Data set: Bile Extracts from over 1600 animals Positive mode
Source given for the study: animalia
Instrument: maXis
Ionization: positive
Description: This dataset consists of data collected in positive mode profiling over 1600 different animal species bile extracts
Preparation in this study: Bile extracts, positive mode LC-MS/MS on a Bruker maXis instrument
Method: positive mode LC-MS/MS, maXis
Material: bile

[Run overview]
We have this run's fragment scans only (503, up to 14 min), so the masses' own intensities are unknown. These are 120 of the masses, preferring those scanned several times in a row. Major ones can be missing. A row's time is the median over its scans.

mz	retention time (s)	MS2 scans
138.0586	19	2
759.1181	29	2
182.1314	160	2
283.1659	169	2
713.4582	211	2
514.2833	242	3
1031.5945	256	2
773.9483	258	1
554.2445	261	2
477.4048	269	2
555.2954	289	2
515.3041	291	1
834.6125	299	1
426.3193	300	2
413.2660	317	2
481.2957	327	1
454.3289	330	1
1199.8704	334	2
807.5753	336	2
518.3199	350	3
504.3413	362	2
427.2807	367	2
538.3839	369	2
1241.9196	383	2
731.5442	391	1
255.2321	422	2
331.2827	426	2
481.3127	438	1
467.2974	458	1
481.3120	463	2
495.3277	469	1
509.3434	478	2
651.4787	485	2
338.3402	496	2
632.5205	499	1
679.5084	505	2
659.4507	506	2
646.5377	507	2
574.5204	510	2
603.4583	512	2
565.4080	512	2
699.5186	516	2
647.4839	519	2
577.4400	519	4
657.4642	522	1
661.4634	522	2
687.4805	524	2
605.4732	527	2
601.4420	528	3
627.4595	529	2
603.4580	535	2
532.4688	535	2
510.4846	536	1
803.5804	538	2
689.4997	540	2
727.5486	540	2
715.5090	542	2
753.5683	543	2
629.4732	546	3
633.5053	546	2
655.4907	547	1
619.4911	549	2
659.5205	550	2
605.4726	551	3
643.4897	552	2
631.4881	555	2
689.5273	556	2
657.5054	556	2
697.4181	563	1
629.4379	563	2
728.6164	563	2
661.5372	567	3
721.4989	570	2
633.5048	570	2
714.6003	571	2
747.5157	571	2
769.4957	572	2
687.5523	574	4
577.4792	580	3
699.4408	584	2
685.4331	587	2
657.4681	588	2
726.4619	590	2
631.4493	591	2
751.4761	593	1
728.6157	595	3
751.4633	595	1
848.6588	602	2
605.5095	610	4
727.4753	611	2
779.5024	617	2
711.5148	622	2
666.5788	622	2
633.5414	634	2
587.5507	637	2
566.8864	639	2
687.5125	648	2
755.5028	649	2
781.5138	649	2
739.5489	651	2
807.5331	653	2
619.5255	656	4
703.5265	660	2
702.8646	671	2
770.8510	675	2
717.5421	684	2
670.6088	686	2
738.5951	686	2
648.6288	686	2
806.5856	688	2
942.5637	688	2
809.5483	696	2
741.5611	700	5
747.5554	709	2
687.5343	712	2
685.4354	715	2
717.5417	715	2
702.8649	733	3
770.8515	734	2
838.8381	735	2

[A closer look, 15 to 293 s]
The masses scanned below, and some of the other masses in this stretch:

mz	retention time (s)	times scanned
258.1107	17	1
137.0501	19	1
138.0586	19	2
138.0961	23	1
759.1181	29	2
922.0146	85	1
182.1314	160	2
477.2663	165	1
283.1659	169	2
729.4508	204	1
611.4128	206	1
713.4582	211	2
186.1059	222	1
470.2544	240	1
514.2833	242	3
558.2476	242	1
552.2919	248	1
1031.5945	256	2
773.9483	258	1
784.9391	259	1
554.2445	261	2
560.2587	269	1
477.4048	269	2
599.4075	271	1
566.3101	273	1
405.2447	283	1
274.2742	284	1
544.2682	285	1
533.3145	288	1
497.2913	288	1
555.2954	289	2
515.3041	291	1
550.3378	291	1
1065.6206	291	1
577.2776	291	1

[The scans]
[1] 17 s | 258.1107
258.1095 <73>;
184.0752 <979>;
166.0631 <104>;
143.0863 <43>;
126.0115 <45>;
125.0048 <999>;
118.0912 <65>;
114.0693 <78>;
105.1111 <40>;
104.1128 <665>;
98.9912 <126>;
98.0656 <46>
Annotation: The ion is C8H21NO6P+. This scan alone may not settle the call. Much of the strong signal is not assigned to this ion.

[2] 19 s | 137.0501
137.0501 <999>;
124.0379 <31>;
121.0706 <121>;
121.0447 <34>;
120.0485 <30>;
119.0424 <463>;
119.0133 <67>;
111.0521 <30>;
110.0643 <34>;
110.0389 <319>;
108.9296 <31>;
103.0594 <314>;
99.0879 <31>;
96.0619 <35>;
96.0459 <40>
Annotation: Losses from the precursor: HCN to 110.0389. Low-mass fragments fit 96.0459 C5H6NO+. Formula: undetermined. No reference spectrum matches.

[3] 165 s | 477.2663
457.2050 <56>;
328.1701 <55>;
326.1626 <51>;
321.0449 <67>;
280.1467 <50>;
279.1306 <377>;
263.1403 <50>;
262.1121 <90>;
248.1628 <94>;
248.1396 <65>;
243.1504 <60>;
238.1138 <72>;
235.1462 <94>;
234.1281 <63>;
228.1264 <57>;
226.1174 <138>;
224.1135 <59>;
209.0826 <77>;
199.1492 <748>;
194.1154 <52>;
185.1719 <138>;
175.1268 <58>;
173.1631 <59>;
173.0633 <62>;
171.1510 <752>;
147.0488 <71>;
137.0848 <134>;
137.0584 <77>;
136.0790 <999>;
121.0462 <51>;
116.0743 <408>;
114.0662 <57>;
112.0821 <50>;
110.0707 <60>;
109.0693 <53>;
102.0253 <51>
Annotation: Best ion formula, uncertain: C24H37N4O6+. This scan alone may not settle the call. Much of the strong signal is not assigned to this ion.

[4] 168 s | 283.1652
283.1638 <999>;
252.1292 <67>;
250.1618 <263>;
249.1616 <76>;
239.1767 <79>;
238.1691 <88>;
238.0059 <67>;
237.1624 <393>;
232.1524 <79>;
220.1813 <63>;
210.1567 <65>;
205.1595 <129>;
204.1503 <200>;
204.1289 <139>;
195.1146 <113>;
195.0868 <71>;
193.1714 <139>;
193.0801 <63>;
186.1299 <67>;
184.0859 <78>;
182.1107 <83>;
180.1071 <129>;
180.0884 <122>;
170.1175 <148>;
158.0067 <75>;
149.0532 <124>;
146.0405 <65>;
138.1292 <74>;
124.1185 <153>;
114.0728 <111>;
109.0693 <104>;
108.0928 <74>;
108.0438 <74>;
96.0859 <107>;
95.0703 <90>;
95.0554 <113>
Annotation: Losses from the precursor: CO2 to 239.1767. Low-mass fragments fit 138.1292 C9H16N+. Formula: undetermined. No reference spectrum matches.

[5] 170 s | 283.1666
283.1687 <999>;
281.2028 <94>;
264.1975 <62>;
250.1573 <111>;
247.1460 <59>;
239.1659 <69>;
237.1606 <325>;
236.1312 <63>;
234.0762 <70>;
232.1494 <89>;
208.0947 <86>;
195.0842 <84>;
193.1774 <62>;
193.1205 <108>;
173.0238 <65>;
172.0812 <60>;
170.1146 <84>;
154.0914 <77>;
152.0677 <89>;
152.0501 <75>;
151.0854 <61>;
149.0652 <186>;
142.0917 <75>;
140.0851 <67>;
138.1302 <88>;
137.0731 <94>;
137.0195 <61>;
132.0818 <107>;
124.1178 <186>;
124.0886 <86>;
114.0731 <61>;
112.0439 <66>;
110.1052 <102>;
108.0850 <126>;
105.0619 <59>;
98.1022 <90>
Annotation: Losses from the precursor: 2 H2O to 247.1460, CH2O2 to 237.1606. Formula: undetermined. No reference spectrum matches.

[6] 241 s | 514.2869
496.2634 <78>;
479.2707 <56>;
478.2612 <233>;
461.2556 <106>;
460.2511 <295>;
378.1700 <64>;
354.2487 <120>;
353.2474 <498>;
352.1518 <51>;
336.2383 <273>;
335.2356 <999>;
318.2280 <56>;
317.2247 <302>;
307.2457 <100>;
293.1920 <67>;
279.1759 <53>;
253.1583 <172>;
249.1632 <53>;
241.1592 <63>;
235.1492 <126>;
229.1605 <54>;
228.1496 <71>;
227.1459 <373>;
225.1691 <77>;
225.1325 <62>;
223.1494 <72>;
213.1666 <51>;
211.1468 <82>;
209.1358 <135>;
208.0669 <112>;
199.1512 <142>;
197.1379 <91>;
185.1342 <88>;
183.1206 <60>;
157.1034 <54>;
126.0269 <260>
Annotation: Tentatively 7-oxo-taurodeoxycholate, CC(CCC(=O)NCCS(=O)(=O)O)C1CCC2C3C(=O)CC4CC(O)CCC4(C)C3CC(O)C12C (C26H43NO7S, [M+H]+). Estimated probability 0.69. Class: Steroids and steroid derivatives.
Candidates for C26H43NO7S [M+H]+, with the chance of each:
- 7-oxo-taurodeoxycholate, CC(CCC(=O)NCCS(=O)(=O)O)C1CCC2C3C(=O)CC4CC(O)CCC4(C)C3CC(O)C12C: 0.69
- other: 0.31
Fragment ions:
- 157.1034: C9H17S+
- 183.1206: C11H19S+
- 199.1512: C12H23S+
- 211.1468: C16H19+
- 213.1666: C13H25S+
- 225.1691: C14H25S+
- 227.1459: C13H23OS+
- 249.1632: C19H21+
- 253.1583: C18H21O+
- 317.2247: C24H29+
- 335.2356: C24H31O+
- 460.2511: C26H38NO4S+ loss of 3 H2O
- 478.2612: C26H40NO5S+ loss of 2 H2O

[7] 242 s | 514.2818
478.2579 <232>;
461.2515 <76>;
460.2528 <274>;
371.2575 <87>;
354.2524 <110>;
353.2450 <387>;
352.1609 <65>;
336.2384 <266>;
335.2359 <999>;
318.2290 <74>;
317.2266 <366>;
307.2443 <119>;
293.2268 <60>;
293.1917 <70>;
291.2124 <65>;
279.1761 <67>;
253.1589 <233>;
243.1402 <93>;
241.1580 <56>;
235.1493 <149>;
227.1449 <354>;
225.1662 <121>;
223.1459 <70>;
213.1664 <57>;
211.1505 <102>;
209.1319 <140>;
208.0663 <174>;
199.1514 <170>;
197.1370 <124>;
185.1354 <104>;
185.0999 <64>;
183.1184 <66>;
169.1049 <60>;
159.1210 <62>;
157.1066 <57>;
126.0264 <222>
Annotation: Tentatively 7-oxo-taurodeoxycholate, CC(CCC(=O)NCCS(=O)(=O)O)C1CCC2C3C(=O)CC4CC(O)CCC4(C)C3CC(O)C12C (C26H43NO7S, [M+H]+). Estimated probability 0.69. Class: Steroids and steroid derivatives.
Candidates for C26H43NO7S [M+H]+, with the chance of each:
- 7-oxo-taurodeoxycholate, CC(CCC(=O)NCCS(=O)(=O)O)C1CCC2C3C(=O)CC4CC(O)CCC4(C)C3CC(O)C12C: 0.69
- other: 0.31
Fragment ions:
- 159.1210: C9H19S+
- 169.1049: C10H17S+
- 185.0999: C10H17OS+
- 185.1354: C11H21S+
- 197.1370: C12H21S+
- 199.1514: C12H23S+
- 209.1319: C16H17+
- 211.1505: C13H23S+
- 213.1664: C13H25S+
- 223.1459: C17H19+
- 225.1662: C14H25S+
- 241.1580: C17H21O+
- 291.2124: C19H31S+
- 293.1917: C18H29OS+
- 293.2268: C19H33S+
- 352.1609: C18H26NO4S+ loss of C8H18O3
- 353.2450: C24H33O2+
- 460.2528: C26H38NO4S+ loss of 3 H2O
- 461.2515: C23H41O7S+ loss of C3H3N
- 478.2579: C26H40NO5S+ loss of 2 H2O

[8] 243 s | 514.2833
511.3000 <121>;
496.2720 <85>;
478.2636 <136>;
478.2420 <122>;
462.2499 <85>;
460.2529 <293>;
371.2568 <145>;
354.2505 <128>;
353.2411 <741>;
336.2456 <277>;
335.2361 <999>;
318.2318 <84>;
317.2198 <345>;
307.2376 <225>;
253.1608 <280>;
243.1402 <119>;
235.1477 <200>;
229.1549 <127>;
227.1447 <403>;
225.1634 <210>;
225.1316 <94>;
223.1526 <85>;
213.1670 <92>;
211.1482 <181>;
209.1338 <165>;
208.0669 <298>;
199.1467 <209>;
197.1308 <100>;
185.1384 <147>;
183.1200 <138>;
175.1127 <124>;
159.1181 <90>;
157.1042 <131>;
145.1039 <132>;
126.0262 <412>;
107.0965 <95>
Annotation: [M+H]+ of C26H43NO7S; a weak lead is 7-oxo-taurodeoxycholate, CC(CCC(=O)NCCS(=O)(=O)O)C1CCC2C3C(=O)CC4CC(O)CCC4(C)C3CC(O)C12C or something close to it. Estimated probability 0.51. Class: Steroids and steroid derivatives.
Candidates for C26H43NO7S [M+H]+, with the chance of each:
- 7-oxo-taurodeoxycholate, CC(CCC(=O)NCCS(=O)(=O)O)C1CCC2C3C(=O)CC4CC(O)CCC4(C)C3CC(O)C12C: 0.25
- CC(CCC(=O)NCCS(=O)(=O)O)C1CCC23C4C(CC(O)C12C)C1(C)CCC(O)CC1CC43O: 0.07
- CC(CCC(=O)NCCS(=O)(=O)O)C1CCC2C3C(=O)C(O)C4CC(O)CCC4(C)C3CCC12C (in silico): 0.03
- other: 0.65
Fragment ions:
- 145.1039: C8H17S+
- 157.1042: C9H17S+
- 175.1127: C12H15O+
- 183.1200: C11H19S+
- 197.1308: C15H17+
- 199.1467: C15H19+
- 211.1482: C16H19+
- 213.1670: C13H25S+
- 225.1634: C17H21+
- 235.1477: C18H19+
- 354.2505: C16H36NO7+ loss of C10H8S
- 460.2529: C26H38NO4S+ loss of 3 H2O
- 462.2499: C22H40NO7S+ loss of C4H4
- 478.2636: C26H40NO5S+ loss of 2 H2O
- 496.2720: C26H42NO6S+ loss of H2O

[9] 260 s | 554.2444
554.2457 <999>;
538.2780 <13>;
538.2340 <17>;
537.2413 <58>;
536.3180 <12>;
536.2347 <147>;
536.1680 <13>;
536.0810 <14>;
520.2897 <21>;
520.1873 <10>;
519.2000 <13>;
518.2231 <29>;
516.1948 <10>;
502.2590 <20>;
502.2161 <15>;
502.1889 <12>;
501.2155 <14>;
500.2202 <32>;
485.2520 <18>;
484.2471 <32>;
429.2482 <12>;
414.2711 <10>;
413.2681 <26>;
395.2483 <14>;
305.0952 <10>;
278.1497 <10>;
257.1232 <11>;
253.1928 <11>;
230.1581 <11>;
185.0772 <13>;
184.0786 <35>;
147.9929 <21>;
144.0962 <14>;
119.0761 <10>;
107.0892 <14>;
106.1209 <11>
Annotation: Best ion formula, uncertain: C29H36N3O8+. This scan alone may not settle the call. Estimated probability 0.71.
Fragment ions:
- 185.0772: C4H13N2O6+
- 257.1232: C9H21O8+
- 278.1497: C14H20N3O3+
- 395.2483: C28H31N2+ loss of CH5NO8
- 484.2471: C26H34N3O6+ loss of C3H2O2
- 500.2202: C29H30N3O5+ loss of 3 H2O
- 502.2161: C25H32N3O8+ loss of C4H4
- 518.2231: C29H32N3O6+ loss of 2 H2O
- 536.2347: C29H34N3O7+ loss of H2O
- 554.2457: C29H36N3O8+ (precursor)

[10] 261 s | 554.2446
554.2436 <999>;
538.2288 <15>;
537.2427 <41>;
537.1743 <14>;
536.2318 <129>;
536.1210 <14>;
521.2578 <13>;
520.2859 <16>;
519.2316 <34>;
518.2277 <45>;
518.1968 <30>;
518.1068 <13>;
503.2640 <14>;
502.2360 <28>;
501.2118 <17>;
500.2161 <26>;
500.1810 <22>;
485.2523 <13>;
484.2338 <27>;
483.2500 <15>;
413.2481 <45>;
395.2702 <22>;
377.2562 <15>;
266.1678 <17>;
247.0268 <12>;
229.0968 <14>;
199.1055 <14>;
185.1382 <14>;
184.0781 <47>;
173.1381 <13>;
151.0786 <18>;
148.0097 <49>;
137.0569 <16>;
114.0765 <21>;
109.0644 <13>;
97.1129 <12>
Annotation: Best ion formula, uncertain: C29H36N3O8+. This scan alone may not settle the call.

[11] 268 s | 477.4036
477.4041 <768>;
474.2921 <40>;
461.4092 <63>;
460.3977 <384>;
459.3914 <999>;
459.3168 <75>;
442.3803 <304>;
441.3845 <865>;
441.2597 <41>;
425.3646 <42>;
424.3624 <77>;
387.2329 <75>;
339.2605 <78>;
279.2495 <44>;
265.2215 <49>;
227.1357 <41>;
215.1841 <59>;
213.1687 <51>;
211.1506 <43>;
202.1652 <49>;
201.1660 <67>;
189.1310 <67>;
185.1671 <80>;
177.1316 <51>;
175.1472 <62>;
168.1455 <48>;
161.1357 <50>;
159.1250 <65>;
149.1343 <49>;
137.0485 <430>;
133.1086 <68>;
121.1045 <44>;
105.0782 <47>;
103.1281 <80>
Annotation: Ion C29H53N2O3+, likely [M+H]+ of C29H52N2O3; structure open. Estimated probability 0.89. Class: Steroids and steroid derivatives.
Candidates for C29H52N2O3 [M+H]+, with the chance of each:
- CC(CCC(=O)NCCCCCN)C1CCC2C3CCC4CC(O)CCC4(C)C3CC(O)C12C (in silico): 0.11
- other: 0.89
Fragment ions:
- 175.1472: C13H19+
- 339.2605: C19H35N2O3+ loss of C10H18
- 441.3845: C29H49N2O+ loss of 2 H2O
- 459.3914: C29H51N2O2+ loss of H2O
- 477.4041: C29H53N2O3+ (precursor)

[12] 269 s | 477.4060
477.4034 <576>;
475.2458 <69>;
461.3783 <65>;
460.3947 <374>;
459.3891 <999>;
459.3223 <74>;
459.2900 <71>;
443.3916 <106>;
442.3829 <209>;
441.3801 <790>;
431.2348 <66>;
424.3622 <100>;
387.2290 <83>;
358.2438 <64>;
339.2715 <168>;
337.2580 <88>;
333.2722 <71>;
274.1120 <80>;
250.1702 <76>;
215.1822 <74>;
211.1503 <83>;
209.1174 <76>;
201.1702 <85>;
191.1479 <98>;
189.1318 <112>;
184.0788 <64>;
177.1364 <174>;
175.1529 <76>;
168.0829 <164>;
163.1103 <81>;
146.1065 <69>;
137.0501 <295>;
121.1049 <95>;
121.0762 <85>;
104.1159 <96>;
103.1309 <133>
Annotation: Best ion formula, uncertain: C29H53N2O3+. Estimated probability 0.65.
Fragment ions:
- 121.0762: C7H9N2+
- 163.1103: C11H15O+
- 209.1174: C12H17O3+
- 211.1503: C16H19+
- 441.3801: C29H49N2O+ loss of 2 H2O
- 459.3891: C29H51N2O2+ loss of H2O
- 461.3783: C28H49N2O3+ loss of CH4
- 477.4034: C29H53N2O3+ (precursor)

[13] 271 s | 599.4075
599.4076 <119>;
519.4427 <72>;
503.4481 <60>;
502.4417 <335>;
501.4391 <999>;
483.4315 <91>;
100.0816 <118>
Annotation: Best ion formula, uncertain: C38H56NaO4+. This ion alone may not settle the call. Much of the strong signal is not assigned to this ion.

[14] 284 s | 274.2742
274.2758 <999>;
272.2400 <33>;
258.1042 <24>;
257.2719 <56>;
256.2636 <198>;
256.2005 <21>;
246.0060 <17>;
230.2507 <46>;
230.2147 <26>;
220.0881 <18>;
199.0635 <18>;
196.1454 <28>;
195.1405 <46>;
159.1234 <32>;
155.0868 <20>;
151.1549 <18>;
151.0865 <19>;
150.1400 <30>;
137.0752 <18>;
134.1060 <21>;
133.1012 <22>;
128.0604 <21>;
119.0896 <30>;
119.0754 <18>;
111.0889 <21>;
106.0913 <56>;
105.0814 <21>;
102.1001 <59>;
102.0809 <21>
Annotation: Best ion formula, uncertain: C16H36NO2+.

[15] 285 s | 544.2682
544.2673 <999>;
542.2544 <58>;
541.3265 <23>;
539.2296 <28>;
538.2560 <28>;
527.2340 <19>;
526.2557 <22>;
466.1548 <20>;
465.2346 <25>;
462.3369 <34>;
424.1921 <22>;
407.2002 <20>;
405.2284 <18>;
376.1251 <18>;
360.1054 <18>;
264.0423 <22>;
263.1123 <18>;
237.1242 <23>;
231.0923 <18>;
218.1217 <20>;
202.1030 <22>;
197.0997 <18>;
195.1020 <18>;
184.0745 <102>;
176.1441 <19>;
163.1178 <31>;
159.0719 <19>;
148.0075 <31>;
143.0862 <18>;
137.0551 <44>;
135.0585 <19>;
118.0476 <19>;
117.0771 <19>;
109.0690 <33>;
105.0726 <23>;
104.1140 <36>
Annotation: Losses from the precursor: H2O to 526.2557. Formula: undetermined. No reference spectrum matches.

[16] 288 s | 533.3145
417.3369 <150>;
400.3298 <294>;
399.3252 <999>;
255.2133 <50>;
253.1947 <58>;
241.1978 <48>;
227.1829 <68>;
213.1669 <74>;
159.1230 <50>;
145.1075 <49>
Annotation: Ion C27H49O8S+, likely [M+H]+ of C27H48O8S; structure open. Estimated probability 0.94. Class: Steroids and steroid derivatives.
Candidates for C27H48O8S [M+H]+, with the chance of each:
- 5b-Cyprinol sulfate, CC(CCCC(CO)COS(=O)(=O)O)C1CCC2C3C(O)CC4CC(O)CCC4(C)C3CC(O)C12C: 0.25
- CC(CCCC(CO)CO)C1CCC2C3C(O)CC4CC(OS(=O)(=O)O)CCC4(C)C3CC(O)C12C: 0.09
- CC(CO)C(CCC(C)C1CCC2C3C(O)CC4CC(O)CCC4(C)C3CC(O)C12C)OS(=O)(=O)O (in silico): 0.03
- other: 0.63
Fragment ions:
- 213.1669: C13H25S+
- 227.1829: C14H27S+
- 241.1978: C15H29S+
- 253.1947: C19H25+
- 399.3252: C24H47O2S+ loss of C3H2O6
- 417.3369: C24H49O3S+ loss of C3O5

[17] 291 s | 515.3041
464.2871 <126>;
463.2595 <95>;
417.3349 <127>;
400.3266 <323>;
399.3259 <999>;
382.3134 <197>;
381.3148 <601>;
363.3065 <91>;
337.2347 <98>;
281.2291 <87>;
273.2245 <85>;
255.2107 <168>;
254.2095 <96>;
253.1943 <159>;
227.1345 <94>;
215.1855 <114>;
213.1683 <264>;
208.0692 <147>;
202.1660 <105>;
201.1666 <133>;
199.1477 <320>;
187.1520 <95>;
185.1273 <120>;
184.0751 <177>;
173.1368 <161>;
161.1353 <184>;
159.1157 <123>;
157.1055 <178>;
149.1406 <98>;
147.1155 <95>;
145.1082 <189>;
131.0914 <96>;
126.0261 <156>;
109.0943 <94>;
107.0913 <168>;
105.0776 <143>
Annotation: [M+H-H2O]+ of C27H48O8S; a weak lead is 5b-Cyprinol sulfate, CC(CCCC(CO)COS(=O)(=O)O)C1CCC2C3C(O)CC4CC(O)CCC4(C)C3CC(O)C12C or something close to it. Estimated probability 0.69. Class: Steroids and steroid derivatives.
Fragment ions:
- 147.1155: C11H15+
- 157.1055: C9H17S+
- 159.1157: C12H15+
- 161.1353: C9H21S+
- 173.1368: C10H21S+
- 187.1520: C11H23S+
- 199.1477: C15H19+
- 201.1666: C12H25S+
- 213.1683: C13H25S+
- 253.1943: C19H25+
- 273.2245: C16H33OS+
- 337.2347: C20H33O4+ loss of C7H14O3S
- 381.3148: C24H45OS+ loss of C3H2O6
- 399.3259: C24H47O2S+ loss of C3O5
- 417.3349: C27H45O3+ loss of H2O4S

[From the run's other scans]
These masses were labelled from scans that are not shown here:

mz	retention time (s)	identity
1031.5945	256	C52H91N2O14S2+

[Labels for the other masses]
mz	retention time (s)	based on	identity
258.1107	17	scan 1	probably C8H21NO6P+ (the spectrum may be mixed)
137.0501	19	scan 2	unknown
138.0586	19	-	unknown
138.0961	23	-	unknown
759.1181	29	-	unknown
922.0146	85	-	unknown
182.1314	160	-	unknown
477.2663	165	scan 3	tentatively C24H37N4O6+ (the spectrum may be mixed)
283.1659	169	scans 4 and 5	unknown
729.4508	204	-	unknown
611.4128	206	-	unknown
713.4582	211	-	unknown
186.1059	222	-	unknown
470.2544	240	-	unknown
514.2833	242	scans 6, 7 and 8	tentatively 7-oxo-taurodeoxycholate, C26H43NO7S [M+H]+
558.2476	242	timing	probably [M+2Na-H]+ of the molecule that gives 514.2833 (tentatively 7-oxo-taurodeoxycholate)
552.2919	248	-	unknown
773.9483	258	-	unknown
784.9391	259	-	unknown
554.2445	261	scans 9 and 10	tentatively C29H36N3O8+
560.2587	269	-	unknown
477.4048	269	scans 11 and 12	probably C29H52N2O3 [M+H]+
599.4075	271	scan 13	tentatively C38H56NaO4+ (the spectrum may be mixed)
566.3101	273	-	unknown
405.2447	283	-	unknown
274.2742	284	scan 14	tentatively C16H36NO2+
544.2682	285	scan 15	unknown
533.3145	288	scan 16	probably C27H48O8S [M+H]+
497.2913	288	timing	probably [M+H-2H2O]+ of the molecule that gives 515.3041 (tentatively 5b-Cyprinol sulfate or an isomer)
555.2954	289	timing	probably [M+Na]+ of the molecule that gives 533.3145 (C27H48O8S)
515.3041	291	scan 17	tentatively 5b-Cyprinol sulfate or an isomer, C27H48O8S [M+H-H2O]+
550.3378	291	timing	probably [M+NH4]+ of the molecule that gives 533.3145 (C27H48O8S)
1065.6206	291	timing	probably [2M+H]+ of the molecule that gives 515.3041 (tentatively 5b-Cyprinol sulfate or an isomer)
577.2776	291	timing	probably [M+2Na-H]+ of the molecule that gives 533.3145 (C27H48O8S)

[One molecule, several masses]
- At 242 s, 2 masses probably come from one molecule, tentatively 7-oxo-taurodeoxycholate (C26H43NO7S): 514.2833 [M+H]+ and 558.2476 [M+2Na-H]+.
- At 288 s, 4 masses probably come from one molecule, C27H48O8S: 533.3145 [M+H]+, 555.2954 [M+Na]+, 550.3378 [M+NH4]+ and 577.2776 [M+2Na-H]+.
- At 291 s, 3 masses probably come from one molecule, tentatively 5b-Cyprinol sulfate or an isomer (C27H48O8S): 515.3041 [M+H-H2O]+, 497.2913 [M+H-2H2O]+ and 1065.6206 [2M+H]+.